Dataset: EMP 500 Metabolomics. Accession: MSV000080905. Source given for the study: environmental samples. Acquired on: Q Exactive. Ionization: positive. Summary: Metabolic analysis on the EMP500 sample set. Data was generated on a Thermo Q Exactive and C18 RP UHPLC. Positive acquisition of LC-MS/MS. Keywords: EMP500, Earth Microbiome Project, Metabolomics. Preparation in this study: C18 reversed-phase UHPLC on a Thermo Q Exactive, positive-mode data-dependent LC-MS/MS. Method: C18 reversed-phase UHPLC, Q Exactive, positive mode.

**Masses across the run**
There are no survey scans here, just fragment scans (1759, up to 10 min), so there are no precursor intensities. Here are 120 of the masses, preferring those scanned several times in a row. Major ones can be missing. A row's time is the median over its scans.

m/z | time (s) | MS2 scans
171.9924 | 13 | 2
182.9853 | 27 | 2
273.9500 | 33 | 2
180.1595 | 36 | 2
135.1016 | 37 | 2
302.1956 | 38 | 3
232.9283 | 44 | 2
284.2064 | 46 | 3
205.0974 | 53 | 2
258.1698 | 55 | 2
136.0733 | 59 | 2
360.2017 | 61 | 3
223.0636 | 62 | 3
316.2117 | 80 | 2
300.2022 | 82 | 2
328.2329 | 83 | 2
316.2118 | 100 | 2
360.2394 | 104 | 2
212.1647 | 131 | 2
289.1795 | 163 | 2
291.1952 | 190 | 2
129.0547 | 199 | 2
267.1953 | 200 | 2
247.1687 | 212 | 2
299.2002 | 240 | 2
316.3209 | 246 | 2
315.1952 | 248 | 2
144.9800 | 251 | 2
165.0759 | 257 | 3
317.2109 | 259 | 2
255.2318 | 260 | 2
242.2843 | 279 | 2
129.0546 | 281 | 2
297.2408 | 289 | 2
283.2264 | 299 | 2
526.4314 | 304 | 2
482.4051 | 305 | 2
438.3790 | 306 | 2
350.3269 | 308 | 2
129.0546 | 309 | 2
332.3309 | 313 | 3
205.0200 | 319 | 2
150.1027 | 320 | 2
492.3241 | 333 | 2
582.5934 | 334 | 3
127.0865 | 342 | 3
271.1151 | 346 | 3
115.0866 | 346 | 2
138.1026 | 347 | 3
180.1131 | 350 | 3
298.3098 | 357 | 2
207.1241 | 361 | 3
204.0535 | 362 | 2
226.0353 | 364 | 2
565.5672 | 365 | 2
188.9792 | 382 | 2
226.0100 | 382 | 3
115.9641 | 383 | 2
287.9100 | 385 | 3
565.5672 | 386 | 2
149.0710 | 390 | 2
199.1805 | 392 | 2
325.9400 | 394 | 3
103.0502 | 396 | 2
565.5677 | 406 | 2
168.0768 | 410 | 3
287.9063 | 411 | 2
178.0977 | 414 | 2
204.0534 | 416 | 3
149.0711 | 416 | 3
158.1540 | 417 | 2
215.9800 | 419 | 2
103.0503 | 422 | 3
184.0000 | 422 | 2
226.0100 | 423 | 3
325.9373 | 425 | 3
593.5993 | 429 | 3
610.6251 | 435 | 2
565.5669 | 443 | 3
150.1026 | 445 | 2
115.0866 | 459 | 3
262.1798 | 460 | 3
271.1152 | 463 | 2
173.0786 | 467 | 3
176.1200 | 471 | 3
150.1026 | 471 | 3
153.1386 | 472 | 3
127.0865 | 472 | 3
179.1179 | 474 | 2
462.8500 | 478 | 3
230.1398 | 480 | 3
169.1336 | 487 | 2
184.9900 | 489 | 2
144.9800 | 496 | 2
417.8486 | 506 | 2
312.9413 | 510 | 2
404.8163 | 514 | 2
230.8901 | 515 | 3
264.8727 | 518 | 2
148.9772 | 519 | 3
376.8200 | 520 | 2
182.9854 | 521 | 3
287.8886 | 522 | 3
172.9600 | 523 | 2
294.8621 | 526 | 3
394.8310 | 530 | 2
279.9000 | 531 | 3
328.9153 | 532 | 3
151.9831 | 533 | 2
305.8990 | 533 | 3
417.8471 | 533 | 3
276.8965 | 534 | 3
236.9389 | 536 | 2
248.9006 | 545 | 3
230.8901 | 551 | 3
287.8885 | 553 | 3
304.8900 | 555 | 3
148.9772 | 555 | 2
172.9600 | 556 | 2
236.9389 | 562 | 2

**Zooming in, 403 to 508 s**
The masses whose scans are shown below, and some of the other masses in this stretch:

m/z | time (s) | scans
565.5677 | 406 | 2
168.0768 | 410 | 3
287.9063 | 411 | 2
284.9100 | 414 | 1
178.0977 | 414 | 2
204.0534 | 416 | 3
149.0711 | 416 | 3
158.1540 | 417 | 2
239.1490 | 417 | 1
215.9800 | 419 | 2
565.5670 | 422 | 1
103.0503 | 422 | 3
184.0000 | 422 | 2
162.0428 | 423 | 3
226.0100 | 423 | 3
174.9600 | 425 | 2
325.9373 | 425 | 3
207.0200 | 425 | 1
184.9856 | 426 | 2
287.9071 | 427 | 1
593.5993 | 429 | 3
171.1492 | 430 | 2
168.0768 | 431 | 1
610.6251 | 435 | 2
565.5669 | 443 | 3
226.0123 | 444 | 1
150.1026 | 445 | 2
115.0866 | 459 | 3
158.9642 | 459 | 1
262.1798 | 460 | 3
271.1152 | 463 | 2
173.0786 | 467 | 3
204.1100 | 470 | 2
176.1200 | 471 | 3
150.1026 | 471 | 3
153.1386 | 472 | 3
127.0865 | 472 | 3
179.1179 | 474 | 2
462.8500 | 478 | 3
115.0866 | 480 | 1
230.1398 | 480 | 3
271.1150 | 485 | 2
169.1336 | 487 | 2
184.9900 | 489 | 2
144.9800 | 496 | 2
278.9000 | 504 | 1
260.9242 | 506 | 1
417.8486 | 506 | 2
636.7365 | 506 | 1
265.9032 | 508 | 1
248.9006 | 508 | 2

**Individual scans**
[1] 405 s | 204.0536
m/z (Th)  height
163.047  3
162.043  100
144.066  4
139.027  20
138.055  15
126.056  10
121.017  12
Likely calcium adduct ion: CaC4H12N4O3+. Confidence 0.60.

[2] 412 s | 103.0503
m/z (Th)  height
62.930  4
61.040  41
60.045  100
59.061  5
Neutral losses: C2H2O to 61.040, HNCO to 60.045. [M+H]+ of C3H6N2O2, probably Acetylurea, CC(=O)NC(N)=O. Confidence 0.80.
Structure candidates for C3H6N2O2 [M+H]+, most likely first:
- Acetylurea, CC(=O)NC(N)=O: 0.80
- something else: 0.20

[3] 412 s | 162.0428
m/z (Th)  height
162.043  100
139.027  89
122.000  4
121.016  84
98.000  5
Likely calcium adduct ion: CaC2H10N4O2+. Confidence 0.67.

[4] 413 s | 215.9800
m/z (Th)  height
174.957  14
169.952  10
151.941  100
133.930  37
Likely inorganic or metal-containing ion. Confidence 0.80.

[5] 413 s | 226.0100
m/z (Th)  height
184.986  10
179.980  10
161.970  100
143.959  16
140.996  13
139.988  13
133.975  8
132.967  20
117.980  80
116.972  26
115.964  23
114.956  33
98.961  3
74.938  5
Likely inorganic or metal-containing ion. Confidence 0.80.

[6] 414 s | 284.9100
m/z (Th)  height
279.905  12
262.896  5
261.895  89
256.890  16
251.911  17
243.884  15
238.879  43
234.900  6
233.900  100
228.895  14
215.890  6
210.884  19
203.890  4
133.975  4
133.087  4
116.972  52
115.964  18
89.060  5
Likely inorganic or metal-containing ion. Confidence 0.80.

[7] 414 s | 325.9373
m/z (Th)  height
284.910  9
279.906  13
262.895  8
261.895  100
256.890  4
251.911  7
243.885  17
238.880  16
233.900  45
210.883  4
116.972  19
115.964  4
Likely inorganic or metal-containing ion. Confidence 0.80.

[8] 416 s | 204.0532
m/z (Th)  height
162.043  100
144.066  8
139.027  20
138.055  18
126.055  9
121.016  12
Likely calcium adduct ion: CaC4H12N4O3+. Confidence 0.60.

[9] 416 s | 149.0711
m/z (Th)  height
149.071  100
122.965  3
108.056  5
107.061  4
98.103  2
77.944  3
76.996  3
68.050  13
Neutral losses: C2H2O to 107.061. Ion C8H9N2O+, likely [M+H]+ of C8H8N2O; structure open. A better scan would help confirm this. Confidence 0.70.

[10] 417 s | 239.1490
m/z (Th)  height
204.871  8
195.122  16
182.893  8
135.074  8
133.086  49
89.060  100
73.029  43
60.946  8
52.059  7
[M+H]+ of C10H22O6, probably pentaethylene glycol, OCCOCCOCCOCCOCCO. Confidence 0.86.
Structure candidates for C10H22O6 [M+H]+, most likely first:
- pentaethylene glycol, OCCOCCOCCOCCOCCO: 0.86
- something else: 0.14

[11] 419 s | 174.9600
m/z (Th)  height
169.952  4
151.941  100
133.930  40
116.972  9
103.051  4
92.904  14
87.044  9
Likely inorganic or metal-containing ion. Confidence 0.80.

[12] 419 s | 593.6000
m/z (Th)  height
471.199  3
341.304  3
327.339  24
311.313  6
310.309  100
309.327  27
Likely CCCCCCCCCCCCCCCCCC(=O)NCCNC(=O)CCCCCCCCCCCCCCCCC or a close isomer (C38H76N2O2, [M+H]+). Confidence 0.75.

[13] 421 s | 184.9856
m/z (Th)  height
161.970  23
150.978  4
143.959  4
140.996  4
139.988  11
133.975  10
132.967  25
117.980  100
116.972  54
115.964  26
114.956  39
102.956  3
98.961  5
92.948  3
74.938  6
Likely inorganic or metal-containing ion. Confidence 0.80.

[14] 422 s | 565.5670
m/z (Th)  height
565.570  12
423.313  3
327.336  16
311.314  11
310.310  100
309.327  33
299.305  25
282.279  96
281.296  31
Fragment formulas: 310.310 C20H40NO+, 309.327 C20H41N2+, 282.279 C18H36NO+. Likely N-[2-(hexadecanoylamino)ethyl]octadecanamide, CCCCCCCCCCCCCCCCCC(=O)NCCNC(=O)CCCCCCCCCCCCCCC or a close isomer (C36H72N2O2, [M+H]+). Confidence 0.73.

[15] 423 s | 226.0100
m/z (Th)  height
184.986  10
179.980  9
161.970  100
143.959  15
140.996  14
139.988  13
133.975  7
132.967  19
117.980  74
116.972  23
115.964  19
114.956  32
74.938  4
Likely inorganic or metal-containing ion. Confidence 0.80.

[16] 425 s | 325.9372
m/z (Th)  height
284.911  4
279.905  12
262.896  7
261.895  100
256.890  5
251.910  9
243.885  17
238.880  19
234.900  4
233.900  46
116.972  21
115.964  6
Likely inorganic or metal-containing ion. Confidence 0.80.

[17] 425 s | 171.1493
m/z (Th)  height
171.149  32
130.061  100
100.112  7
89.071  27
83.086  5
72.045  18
Assigned ions: 100.112 C6H14N+, 89.071 C3H9N2O+, 83.086 C6H11+, 72.045 C3H6NO+. Ion C9H19N2O+, likely [M+H]+ of C9H18N2O; structure open. Some main peaks are unassigned, so the spectrum may be mixed.

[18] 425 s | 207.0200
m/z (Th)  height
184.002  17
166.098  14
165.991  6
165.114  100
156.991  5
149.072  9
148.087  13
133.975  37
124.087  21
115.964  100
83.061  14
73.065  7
Unknown.

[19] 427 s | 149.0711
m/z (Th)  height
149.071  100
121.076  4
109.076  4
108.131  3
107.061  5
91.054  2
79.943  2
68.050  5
Neutral losses: CO to 121.076, C2H2O to 107.061. Fragments: 121.076 C7H9N2+, 107.061 C6H7N2+, 68.050 C4H6N+. Ion C8H9N2O+, likely [M+H]+ of C8H8N2O; structure open. Confidence 0.90.
Structure candidates for C8H8N2O [M+H]+, most likely first:
- 3,4-dihydro-1H-quinoxalin-2-one, O=C1CNc2ccccc2N1: 0.18
- 2-[1-(cyanomethyl)-3-oxocyclobutyl]acetonitrile, N#CCC1(CC#N)CC(=O)C1: 0.09
- 1-pyrrol-1-yl-3H-pyrrol-2-one, O=C1CC=CN1n1cccc1: 0.08
- something else: 0.65

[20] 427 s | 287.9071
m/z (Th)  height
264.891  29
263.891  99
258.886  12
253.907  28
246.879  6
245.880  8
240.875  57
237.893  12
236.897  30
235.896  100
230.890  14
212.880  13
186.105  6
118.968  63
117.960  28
Likely inorganic or metal-containing ion. Confidence 0.80.

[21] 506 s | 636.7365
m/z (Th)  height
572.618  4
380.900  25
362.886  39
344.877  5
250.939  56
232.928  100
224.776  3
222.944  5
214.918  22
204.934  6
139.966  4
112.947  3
Likely inorganic or metal-containing ion. Confidence 0.80.

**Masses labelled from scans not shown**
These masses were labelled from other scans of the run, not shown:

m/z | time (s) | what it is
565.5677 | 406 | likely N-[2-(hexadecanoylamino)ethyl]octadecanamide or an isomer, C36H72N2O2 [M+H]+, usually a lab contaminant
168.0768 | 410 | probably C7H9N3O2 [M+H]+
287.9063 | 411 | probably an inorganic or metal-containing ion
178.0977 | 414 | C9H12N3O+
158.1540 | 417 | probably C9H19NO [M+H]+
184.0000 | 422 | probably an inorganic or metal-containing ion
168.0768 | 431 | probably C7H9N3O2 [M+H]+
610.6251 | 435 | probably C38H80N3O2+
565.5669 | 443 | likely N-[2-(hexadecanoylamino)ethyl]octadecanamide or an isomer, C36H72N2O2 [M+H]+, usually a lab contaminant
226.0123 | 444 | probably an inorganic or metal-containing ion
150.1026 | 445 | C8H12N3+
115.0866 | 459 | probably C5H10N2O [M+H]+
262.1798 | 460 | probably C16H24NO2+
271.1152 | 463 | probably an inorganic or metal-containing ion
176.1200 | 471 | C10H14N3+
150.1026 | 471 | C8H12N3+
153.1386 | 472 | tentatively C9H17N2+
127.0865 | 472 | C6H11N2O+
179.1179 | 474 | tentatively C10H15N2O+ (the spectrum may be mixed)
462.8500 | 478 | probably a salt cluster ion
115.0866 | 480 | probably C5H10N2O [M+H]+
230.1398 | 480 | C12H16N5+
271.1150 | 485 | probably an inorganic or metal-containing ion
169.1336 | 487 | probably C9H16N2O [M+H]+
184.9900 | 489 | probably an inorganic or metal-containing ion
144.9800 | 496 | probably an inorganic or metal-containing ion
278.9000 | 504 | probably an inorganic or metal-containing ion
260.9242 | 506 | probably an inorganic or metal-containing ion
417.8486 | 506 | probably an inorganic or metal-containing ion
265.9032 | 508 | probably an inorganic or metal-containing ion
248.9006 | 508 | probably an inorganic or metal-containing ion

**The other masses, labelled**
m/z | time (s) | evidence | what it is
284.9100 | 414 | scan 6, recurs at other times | probably an inorganic or metal-containing ion (perhaps background, or a peak's tail)
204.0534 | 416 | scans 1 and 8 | probably a calcium adduct ion
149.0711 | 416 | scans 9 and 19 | probably C8H8N2O [M+H]+
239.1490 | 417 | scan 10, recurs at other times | likely pentaethylene glycol, C10H22O6 [M+H]+, usually a lab contaminant (perhaps background, or a peak's tail)
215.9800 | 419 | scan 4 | probably an inorganic or metal-containing ion
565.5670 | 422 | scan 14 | likely N-[2-(hexadecanoylamino)ethyl]octadecanamide or an isomer, C36H72N2O2 [M+H]+, usually a lab contaminant
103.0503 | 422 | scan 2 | likely Acetylurea, C3H6N2O2 [M+H]+
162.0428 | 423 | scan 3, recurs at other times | probably a calcium adduct ion (perhaps background, or a peak's tail)
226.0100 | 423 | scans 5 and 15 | probably an inorganic or metal-containing ion
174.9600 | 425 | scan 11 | probably an inorganic or metal-containing ion
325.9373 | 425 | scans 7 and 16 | probably an inorganic or metal-containing ion
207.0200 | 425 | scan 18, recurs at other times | no label (perhaps background, or a peak's tail)
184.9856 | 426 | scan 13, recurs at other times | probably an inorganic or metal-containing ion (perhaps background, or a peak's tail)
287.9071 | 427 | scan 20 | probably an inorganic or metal-containing ion
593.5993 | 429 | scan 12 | likely CCCCCCCCCCCCCCCCCC(=O)NCCNC(=O)CCCCCCCCCCCCCCCCC or an isomer, C38H76N2O2 [M+H]+, usually a lab contaminant
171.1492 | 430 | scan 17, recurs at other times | probably C9H18N2O [M+H]+ (the spectrum may be mixed) (perhaps background, or a peak's tail)
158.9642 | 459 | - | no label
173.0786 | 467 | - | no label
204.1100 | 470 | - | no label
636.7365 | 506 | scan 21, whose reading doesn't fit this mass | no label